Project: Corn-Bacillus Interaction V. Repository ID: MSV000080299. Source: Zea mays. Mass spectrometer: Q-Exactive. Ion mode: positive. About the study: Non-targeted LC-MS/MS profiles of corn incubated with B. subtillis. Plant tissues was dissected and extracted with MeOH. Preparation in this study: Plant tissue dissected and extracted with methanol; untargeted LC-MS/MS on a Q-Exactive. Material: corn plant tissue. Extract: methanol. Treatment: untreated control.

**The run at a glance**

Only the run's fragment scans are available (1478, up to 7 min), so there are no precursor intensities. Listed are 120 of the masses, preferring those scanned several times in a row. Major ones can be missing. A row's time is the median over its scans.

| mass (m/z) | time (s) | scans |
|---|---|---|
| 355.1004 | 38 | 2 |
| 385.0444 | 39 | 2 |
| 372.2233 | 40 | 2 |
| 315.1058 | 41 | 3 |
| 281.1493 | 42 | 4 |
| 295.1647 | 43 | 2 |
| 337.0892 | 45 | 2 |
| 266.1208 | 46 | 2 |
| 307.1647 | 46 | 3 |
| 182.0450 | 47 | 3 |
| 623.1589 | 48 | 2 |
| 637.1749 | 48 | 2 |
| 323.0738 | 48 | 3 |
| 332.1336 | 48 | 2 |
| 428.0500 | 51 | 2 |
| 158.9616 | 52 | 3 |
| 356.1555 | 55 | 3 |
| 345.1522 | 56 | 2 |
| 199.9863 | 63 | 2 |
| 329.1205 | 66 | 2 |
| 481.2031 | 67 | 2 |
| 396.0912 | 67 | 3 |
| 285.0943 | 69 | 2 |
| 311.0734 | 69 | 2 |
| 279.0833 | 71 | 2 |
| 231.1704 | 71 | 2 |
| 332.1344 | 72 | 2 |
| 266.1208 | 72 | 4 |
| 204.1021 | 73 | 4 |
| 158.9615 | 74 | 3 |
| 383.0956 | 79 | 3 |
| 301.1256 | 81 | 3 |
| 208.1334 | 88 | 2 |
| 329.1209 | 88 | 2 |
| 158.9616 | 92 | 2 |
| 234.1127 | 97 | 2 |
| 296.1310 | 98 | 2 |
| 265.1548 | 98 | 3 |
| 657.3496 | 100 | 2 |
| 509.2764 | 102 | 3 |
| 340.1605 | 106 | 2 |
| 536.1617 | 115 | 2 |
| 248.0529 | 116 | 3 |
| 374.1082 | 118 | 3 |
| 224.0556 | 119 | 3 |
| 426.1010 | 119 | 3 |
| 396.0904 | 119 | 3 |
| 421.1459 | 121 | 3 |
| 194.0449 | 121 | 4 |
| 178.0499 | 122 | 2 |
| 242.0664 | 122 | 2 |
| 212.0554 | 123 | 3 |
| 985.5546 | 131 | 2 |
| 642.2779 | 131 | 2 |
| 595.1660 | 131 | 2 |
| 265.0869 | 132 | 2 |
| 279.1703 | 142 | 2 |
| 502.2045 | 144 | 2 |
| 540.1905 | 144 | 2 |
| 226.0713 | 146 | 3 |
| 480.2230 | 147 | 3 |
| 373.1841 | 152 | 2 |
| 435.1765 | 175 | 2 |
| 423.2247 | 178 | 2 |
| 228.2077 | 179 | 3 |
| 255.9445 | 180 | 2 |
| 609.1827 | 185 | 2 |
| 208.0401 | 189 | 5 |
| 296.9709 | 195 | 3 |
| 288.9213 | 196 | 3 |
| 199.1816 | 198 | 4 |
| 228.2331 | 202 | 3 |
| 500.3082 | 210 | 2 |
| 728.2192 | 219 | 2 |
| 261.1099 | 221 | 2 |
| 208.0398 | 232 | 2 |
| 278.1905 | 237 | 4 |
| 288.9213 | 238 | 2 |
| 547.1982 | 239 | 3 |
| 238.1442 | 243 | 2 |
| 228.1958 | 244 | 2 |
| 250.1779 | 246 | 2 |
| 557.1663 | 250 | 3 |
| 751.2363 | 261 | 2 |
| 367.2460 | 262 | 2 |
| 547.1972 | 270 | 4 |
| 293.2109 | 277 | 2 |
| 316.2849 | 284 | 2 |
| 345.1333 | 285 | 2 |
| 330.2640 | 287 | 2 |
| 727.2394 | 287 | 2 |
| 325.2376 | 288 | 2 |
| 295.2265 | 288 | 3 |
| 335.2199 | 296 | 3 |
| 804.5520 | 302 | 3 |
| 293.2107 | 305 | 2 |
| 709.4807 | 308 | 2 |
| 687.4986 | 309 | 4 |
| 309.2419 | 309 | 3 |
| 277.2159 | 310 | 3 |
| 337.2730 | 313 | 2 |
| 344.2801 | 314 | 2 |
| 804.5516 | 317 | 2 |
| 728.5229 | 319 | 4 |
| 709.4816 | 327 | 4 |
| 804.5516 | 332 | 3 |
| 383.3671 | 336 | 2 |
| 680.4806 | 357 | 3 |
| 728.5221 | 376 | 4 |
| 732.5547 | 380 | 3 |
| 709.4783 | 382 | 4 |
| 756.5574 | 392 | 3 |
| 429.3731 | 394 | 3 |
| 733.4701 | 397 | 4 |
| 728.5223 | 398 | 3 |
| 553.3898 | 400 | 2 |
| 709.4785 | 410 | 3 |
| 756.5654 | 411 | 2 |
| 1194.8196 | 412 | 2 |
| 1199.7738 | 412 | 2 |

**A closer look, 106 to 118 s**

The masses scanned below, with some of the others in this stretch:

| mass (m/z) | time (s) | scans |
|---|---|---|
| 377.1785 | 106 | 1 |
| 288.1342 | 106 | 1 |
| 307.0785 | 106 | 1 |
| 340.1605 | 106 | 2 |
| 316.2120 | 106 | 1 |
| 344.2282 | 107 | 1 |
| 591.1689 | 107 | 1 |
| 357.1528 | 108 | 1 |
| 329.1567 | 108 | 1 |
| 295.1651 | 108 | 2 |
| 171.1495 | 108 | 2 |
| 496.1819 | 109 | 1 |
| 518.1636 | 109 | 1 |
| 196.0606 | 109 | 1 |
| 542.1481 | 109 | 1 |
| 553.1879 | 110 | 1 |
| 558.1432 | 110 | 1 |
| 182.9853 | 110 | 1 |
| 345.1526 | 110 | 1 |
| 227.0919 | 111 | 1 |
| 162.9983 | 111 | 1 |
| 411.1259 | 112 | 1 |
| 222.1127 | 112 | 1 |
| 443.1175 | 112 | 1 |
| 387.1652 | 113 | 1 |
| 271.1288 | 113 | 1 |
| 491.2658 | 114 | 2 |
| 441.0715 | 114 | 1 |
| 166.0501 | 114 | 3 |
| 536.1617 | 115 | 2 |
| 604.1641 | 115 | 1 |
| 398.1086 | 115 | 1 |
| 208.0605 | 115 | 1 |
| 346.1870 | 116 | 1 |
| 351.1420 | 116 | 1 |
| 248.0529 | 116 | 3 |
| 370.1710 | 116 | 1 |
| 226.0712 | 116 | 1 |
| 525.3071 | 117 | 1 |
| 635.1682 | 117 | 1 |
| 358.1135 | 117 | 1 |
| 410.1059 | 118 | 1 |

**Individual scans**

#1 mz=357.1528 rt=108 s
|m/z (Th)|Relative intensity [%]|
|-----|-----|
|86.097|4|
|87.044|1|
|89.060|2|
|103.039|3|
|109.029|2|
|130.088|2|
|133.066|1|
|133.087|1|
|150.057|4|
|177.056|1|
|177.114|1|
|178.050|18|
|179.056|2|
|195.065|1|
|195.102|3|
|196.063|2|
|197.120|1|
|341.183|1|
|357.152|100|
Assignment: Low-mass fragments fit 103.039 C4H7O3+, 87.044 C4H7O2+, 86.097 C5H12N+. Often a marker: 86.097 (leucine or isoleucine immonium); isomers are possible. Formula: undetermined. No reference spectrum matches.

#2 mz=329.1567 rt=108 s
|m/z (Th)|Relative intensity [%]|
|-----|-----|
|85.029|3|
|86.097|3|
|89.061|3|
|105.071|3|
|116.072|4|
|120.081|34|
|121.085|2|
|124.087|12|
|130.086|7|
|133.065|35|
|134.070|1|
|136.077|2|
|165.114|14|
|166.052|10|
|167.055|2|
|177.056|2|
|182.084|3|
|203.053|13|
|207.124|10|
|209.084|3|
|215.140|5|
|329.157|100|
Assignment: Low-mass fragments fit 165.114 C8H13N4+, 130.086 C6H12NO2+, 124.087 C6H10N3+, 120.081 C8H10N+. Often a marker: 120.081 (phenylalanine immonium); isomers are possible. Ranked ion formulas (unconfirmed): C12H21N6O5+ 0.15. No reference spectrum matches.

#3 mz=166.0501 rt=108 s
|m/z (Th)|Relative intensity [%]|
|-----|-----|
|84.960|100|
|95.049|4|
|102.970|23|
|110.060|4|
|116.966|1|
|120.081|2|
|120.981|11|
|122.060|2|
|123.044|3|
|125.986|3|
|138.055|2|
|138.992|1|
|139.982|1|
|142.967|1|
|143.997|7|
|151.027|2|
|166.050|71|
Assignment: Probably not a sample metabolite as such: calcium adduct ion, CaC2H12N3O3+.

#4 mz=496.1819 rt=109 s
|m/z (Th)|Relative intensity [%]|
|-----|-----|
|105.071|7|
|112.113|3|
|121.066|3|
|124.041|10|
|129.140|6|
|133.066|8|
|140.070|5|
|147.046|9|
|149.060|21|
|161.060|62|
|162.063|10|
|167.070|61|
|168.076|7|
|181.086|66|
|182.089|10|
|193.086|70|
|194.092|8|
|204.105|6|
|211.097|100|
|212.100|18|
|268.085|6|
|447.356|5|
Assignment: Tentative composition C23H30NO11+.
Peak formulas, by exact mass:
  m/z 211.097 C11H15O4+
  m/z 193.086 C11H13O3+
  m/z 181.086 C10H13O3+
  m/z 167.070 C9H11O3+
  m/z 161.060 C10H9O2+
  m/z 149.060 C9H9O2+
  m/z 105.071 C8H9+

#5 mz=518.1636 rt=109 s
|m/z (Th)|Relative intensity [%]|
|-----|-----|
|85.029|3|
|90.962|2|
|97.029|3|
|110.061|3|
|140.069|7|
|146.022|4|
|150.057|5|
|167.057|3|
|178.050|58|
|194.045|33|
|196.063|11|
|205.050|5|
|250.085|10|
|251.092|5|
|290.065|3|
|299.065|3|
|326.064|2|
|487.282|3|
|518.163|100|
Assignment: Tentative composition C23H29NNaO11+. This ion alone may not settle the call.
Peak formulas, by exact mass:
  m/z 518.163 precursor
  m/z 326.064 C15H13NNaO6+ (loss of C8H16O5)
  m/z 290.065 C14H12NO6+
  m/z 251.092 C13H15O5+
  m/z 250.085 C14H13NNaO2+
  m/z 205.050 C11H9O4+
  m/z 194.045 C9H8NO4+
  m/z 178.050 C9H8NO3+
  m/z 146.022 C6H5NNaO2+
  m/z 140.069 C5H11NNaO2+
  m/z 110.061 C6H8NO+
  m/z 97.029 C5H5O2+
  m/z 85.029 C4H5O2+

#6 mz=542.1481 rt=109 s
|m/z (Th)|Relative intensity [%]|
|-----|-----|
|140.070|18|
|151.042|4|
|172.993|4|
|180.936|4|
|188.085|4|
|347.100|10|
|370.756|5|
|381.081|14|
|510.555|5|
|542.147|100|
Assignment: Likely formula C21H29NO14 ([M+Na]+, ion C21H29NNaO14+). This scan alone may not settle the call.
Peak formulas, by exact mass:
  m/z 542.147 precursor
  m/z 140.070 C7H10NO2+

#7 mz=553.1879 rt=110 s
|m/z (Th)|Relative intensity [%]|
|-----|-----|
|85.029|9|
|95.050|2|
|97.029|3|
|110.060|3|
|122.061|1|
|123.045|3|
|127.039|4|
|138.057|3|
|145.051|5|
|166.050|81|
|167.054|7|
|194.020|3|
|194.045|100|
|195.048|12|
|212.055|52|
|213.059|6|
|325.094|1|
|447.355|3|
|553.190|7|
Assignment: [M+NH4]+ of C21H29NO15; a weak lead is DIBOA dihexose, COc1ccc2c(c1)OC(OC1OC(CO)C(O)C(OC3OC(CO)C(O)C(O)C3O)C1O)C(=O)N2O or something close to it.
Peak formulas, by exact mass:
  m/z 553.190 precursor
  m/z 212.055 C9H10NO5+
  m/z 194.045 C9H8NO4+
  m/z 166.050 C8H8NO3+
  m/z 85.029 C4H5O2+
Structure candidates for C21H29NO15 [M+NH4]+, most likely first:
  26% DIBOA dihexose, COc1ccc2c(c1)OC(OC1OC(CO)C(O)C(OC3OC(CO)C(O)C(O)C3O)C1O)C(=O)N2O
  13% COc1ccc2c(c1)OC(OC1OC(CO)C(O)C(O)C1O)C(=O)N2OC1OC(CO)C(O)C(O)C1O
  5% COc1ccc2c(c1)OC(OC1OC(COC3OC(CO)C(O)C(O)C3O)C(O)C(O)C1O)C(=O)N2O (in silico)
  3% COc1ccc2c(c1)OC(OC1OC(CO)C(OC3OC(CO)C(O)C(O)C3O)C(O)C1O)C(=O)N2O (in silico)
  3% DIMBOA + O-Hex-Hex, COc1ccc2c(c1)OC(OC1OC(CO)C(O)C(O)C1OC1OC(CO)C(O)C(O)C1O)C(=O)N2O (in silico)
  50% not listed

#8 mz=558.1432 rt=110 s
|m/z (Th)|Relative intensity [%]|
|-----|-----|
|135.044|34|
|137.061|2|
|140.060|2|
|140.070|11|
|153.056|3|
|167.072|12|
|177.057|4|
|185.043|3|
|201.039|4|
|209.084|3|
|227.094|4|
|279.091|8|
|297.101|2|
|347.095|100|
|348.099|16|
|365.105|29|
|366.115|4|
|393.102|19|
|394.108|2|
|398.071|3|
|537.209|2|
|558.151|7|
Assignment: Appears at about the same time as scan 7, and together they fit one molecule, C21H29NO15, as [M+NH4]+ there and [M+Na]+ here. The ion is then C21H29NNaO15+.
Peak formulas, by exact mass:
  m/z 366.115 C15H21NNaO8+ (loss of C6H8O7)
  m/z 365.105 C12H22NaO11+ (loss of C9H7NO4)
  m/z 347.095 C12H20NaO10+
  m/z 201.039 C8H9O6+
  m/z 167.072 C12H9N+•
  m/z 140.070 C7H10NO2+
  m/z 135.044 C8H7O2+
Structure candidates for C21H29NO15 [M+Na]+, most likely first:
  7% COc1ccc2c(c1)OC(OC1OC(COC3OC(CO)C(O)C(O)C3O)C(O)C(O)C1O)C(=O)N2O (in silico)
  5% COc1ccc2c(c1)OC(OC1OC(CO)C(OC3OC(CO)C(O)C(O)C3O)C(O)C1O)C(=O)N2O (in silico)
  88% not listed

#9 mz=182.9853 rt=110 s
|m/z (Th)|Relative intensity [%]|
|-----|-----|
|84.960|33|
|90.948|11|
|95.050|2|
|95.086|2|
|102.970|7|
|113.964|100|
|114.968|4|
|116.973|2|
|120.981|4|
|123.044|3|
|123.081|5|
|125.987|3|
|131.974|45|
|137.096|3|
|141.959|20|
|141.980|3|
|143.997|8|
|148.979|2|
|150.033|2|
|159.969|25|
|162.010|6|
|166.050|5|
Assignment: Likely inorganic or metal-containing ion.

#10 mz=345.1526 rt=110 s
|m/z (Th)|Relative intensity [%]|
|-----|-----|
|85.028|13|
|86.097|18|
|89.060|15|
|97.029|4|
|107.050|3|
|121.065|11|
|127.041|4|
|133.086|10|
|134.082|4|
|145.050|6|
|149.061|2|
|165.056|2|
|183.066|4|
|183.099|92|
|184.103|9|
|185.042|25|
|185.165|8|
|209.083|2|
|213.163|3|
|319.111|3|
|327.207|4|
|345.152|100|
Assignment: Neutral losses: C6H10O5 to 183.099. Low-mass fragments fit 145.050 C6H9O4+, 133.086 C6H13O3+, 121.065 C8H9O+, 89.060 C4H9O2+, 86.097 C5H12N+, 85.028 C4H5O2+. Often a marker: 89.060 (polyethylene glycol unit), 86.097 (leucine or isoleucine immonium); isomers are possible. Formula: undetermined. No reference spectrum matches.

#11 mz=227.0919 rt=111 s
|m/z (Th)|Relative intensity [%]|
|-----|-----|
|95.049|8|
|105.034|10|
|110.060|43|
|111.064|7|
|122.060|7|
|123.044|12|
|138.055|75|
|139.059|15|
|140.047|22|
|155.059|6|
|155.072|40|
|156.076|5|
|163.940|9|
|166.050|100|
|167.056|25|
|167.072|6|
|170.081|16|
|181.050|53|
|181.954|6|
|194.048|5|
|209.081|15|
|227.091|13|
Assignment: Tentative composition C11H15O5+. Much of the strong signal is not assigned to this ion.

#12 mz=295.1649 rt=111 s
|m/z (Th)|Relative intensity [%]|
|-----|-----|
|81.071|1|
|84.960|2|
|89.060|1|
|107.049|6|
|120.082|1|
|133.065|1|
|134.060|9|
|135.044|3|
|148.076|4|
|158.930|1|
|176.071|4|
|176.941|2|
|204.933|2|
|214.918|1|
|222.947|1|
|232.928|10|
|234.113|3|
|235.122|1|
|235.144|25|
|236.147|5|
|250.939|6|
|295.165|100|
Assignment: [M+H]+ of C15H22N2O4; a weak lead is H-Tyr-Leu-OH, CC(C)CC(NC(=O)C(N)Cc1ccc(O)cc1)C(=O)O or something close to it. This scan alone may not settle the call.
Peak formulas, by exact mass:
  m/z 295.165 precursor
  m/z 235.144 C13H19N2O2+ (loss of C2H4O2)
  m/z 234.113 C13H16NO3+ (loss of C2H7NO)
  m/z 176.071 C10H10NO2+ (loss of C5H13NO2)
  m/z 148.076 C9H10NO+ (loss of C6H13NO3)
  m/z 135.044 C8H7O2+ (loss of C7H16N2O2)
  m/z 134.060 C8H8NO+ (loss of C7H15NO3)
  m/z 133.065 C9H9O+ (loss of C6H14N2O3)
  m/z 107.049 C7H7O+ (loss of C8H16N2O3)
Structure candidates for C15H22N2O4 [M+H]+, most likely first:
  5% H-Tyr-Leu-OH, CC(C)CC(NC(=O)C(N)Cc1ccc(O)cc1)C(=O)O
  5% H-Tyr-Ile-OH, CCC(C)C(NC(=O)C(N)Cc1ccc(O)cc1)C(=O)O
  3% CCCCC(NC(=O)C(N)Cc1ccc(O)cc1)C(=O)O
  87% not listed

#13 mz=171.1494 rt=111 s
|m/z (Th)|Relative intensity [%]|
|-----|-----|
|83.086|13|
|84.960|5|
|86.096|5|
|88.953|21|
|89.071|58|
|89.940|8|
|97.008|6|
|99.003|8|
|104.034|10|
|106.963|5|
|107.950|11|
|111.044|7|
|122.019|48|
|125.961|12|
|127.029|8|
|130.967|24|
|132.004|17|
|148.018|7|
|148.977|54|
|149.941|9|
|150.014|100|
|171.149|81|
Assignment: Tentative composition C9H19N2O+. The call may need more than this one scan. Much of the strong signal is not assigned to this ion.

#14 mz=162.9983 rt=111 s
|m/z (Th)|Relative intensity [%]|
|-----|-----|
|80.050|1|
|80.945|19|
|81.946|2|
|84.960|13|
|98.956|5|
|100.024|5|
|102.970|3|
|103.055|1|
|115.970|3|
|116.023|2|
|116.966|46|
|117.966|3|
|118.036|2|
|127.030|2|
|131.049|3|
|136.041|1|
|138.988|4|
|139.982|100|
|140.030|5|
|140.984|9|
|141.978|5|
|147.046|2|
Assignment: Likely inorganic or metal-containing ion.

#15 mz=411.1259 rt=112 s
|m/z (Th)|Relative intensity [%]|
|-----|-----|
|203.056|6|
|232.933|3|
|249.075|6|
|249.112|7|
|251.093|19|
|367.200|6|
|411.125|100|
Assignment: Tentative composition C17H24NaO10+. This scan alone may not settle the call.

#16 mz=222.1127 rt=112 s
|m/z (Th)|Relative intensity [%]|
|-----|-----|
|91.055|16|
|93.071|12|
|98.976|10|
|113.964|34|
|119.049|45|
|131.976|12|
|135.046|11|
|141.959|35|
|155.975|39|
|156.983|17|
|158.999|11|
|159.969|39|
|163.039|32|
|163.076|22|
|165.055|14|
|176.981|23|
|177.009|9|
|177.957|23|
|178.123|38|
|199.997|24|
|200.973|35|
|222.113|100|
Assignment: Tentative composition C12H16NO3+. Much of the strong signal is not assigned to this ion.

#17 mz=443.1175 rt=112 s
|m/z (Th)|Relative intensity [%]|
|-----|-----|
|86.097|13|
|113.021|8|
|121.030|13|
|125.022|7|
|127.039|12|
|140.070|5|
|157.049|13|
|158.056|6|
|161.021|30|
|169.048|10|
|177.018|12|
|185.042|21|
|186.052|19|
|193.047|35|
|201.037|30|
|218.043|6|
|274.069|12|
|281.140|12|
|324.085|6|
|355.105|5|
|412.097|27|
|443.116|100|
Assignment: Low-mass fragments fit 127.039 C6H7O3+, 86.097 C5H12N+. Often a marker: 86.097 (leucine or isoleucine immonium); isomers are possible. Formula: undetermined. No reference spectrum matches.

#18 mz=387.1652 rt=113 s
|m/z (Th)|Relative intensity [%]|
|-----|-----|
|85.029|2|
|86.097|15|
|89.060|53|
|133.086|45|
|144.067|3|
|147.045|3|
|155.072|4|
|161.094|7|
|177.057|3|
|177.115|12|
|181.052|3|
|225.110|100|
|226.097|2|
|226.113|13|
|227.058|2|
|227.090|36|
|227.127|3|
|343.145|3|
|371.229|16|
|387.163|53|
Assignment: Low-mass fragments fit 133.086 C6H13O3+, 89.060 C4H9O2+, 86.097 C5H12N+. Often a marker: 133.086 (polyethylene glycol unit), 89.060 (polyethylene glycol unit); isomers are possible. Formula: undetermined. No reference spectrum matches.

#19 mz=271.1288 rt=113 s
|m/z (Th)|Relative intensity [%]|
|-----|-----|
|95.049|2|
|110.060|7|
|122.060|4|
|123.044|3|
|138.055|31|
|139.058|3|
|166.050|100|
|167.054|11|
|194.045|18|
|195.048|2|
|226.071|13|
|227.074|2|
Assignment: Tentative composition C12H19N2O5+.
Peak formulas, by exact mass:
  m/z 226.071 C10H12NO5+ (loss of C2H7N)
  m/z 194.045 C9H8NO4+
  m/z 166.050 C8H8NO3+ (loss of C4H11NO2)
  m/z 138.055 C7H8NO2+ (loss of C5H11NO3)
  m/z 110.060 C6H8NO+ (loss of C6H11NO4)
Structure candidates for C12H15NO5 [M+NH4]+, most likely first:
  11% CCOC1Oc2cc(OC)ccc2N(OC)C1=O (in silico)
  89% not listed

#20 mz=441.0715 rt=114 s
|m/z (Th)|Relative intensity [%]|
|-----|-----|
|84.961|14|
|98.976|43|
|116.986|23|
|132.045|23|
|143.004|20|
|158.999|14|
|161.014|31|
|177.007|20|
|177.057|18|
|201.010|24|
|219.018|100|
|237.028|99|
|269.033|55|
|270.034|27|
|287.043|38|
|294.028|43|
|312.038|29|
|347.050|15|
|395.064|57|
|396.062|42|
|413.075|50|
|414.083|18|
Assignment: Ranked ion formulas (unconfirmed): C16H17N4O9S+ 0.23. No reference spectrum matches.

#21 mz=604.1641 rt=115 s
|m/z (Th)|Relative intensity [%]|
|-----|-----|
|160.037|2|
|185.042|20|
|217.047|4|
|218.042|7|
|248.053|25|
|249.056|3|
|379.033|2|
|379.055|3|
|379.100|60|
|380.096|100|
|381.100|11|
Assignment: Likely formula C26H31NO14 ([M+Na]+, ion C26H31NNaO14+).
Peak formulas, by exact mass:
  m/z 379.100 C16H20NaO9+
  m/z 248.053 C10H11NNaO5+
  m/z 218.042 C9H9NNaO4+
  m/z 217.047 C10H10NaO4+
  m/z 185.042 C6H10NaO5+

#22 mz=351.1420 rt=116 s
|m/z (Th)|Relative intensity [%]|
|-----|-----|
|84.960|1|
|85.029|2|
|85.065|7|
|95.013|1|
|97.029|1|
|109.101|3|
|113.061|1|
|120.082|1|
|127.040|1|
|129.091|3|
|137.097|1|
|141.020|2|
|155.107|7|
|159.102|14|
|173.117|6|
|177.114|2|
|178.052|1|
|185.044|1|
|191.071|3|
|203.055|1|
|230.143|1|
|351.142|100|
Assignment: Tentative composition C16H24NaO7+.
Peak formulas, by exact mass:
  m/z 351.142 precursor
  m/z 203.055 C8H11O6+ (loss of C8H13NaO)
  m/z 191.071 C11H11O3+
  m/z 185.044 C8H9O5+ (loss of C8H15NaO2)
  m/z 173.117 C9H17O3+ (loss of C7H7NaO4)
  m/z 159.102 C8H15O3+ (loss of C8H9NaO4)
  m/z 155.107 C9H15O2+ (loss of C7H9NaO5)
  m/z 137.097 C9H13O+
  m/z 129.091 C7H13O2+
  m/z 127.040 C6H7O3+
  m/z 113.061 C6H9O2+
  m/z 109.101 C8H13+
  m/z 97.029 C5H5O2+
  m/z 95.013 C5H3O2+
  m/z 85.065 C5H9O+
  m/z 85.029 C4H5O2+

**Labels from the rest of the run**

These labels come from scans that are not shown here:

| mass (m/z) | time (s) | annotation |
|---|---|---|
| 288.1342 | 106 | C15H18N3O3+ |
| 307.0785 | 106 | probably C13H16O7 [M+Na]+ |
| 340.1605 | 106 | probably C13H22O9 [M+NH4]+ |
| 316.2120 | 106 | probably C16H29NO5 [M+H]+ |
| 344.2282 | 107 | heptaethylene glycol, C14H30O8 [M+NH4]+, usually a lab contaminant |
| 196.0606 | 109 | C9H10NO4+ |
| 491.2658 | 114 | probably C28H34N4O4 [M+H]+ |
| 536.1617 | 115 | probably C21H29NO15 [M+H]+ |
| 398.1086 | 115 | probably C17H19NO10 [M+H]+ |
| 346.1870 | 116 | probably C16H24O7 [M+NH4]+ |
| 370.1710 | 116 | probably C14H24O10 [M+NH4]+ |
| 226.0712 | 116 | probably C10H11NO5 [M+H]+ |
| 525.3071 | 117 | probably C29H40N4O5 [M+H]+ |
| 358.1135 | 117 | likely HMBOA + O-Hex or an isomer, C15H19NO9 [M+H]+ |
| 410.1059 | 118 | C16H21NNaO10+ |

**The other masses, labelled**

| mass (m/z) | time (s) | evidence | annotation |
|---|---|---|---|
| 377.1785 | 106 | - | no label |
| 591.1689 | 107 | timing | probably [2M+Na]+ of the molecule that gives 307.0785 (C13H16O7) |
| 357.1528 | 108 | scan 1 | no label |
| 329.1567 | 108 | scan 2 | no label |
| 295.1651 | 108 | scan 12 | tentatively H-Tyr-Leu-OH or an isomer, C15H22N2O4 [M+H]+ |
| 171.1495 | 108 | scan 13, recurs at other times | tentatively C9H19N2O+ (the spectrum may be mixed) (perhaps background, or a peak's tail) |
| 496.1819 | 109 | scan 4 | tentatively C23H30NO11+ |
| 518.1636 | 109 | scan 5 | tentatively C23H29NNaO11+ |
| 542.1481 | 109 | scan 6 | probably C21H29NO14 [M+Na]+ |
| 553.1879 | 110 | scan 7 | tentatively DIBOA dihexose or an isomer, C21H29NO15 [M+NH4]+ |
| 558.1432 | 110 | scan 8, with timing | probably [M+Na]+ of the molecule that gives 553.1879 (tentatively DIBOA dihexose or an isomer) |
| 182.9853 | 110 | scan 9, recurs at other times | probably an inorganic or metal-containing ion (perhaps background, or a peak's tail) |
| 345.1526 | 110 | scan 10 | no label |
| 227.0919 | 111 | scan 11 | tentatively C11H15O5+ (the spectrum may be mixed) |
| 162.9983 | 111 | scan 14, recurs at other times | probably an inorganic or metal-containing ion (perhaps background, or a peak's tail) |
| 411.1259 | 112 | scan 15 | tentatively C17H24NaO10+ |
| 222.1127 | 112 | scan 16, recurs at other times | tentatively C12H16NO3+ (the spectrum may be mixed) (perhaps background, or a peak's tail) |
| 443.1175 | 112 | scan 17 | no label |
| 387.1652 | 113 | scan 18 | no label |
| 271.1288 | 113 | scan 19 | tentatively C12H19N2O5+ |
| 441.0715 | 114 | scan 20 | no label |
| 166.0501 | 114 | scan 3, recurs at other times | probably a calcium adduct ion (perhaps background, or a peak's tail) |
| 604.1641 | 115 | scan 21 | probably C26H31NO14 [M+Na]+ |
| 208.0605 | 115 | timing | probably [M+H-H2O]+ of the molecule that gives 226.0712 (C10H11NO5) |
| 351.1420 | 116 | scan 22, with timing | probably [M+Na]+ of the molecule that gives 346.1870 (C16H24O7) |
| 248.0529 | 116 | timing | probably [M+Na]+ of the molecule that gives 226.0712 (C10H11NO5) |
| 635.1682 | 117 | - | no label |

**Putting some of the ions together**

- At 106 s, 2 masses probably come from one molecule, C13H16O7: 307.0785 [M+Na]+ and 591.1689 [2M+Na]+.
- At 110 s, 2 masses probably come from one molecule, tentatively DIBOA dihexose or an isomer (C21H29NO15): 553.1879 [M+NH4]+ and 558.1432 [M+Na]+.
- At 116 s, 2 masses probably come from one molecule, C16H24O7: 346.1870 [M+NH4]+ and 351.1420 [M+Na]+.
- At 116 s, 3 masses probably come from one molecule, C10H11NO5: 226.0712 [M+H]+, 248.0529 [M+Na]+ and 208.0605 [M+H-H2O]+.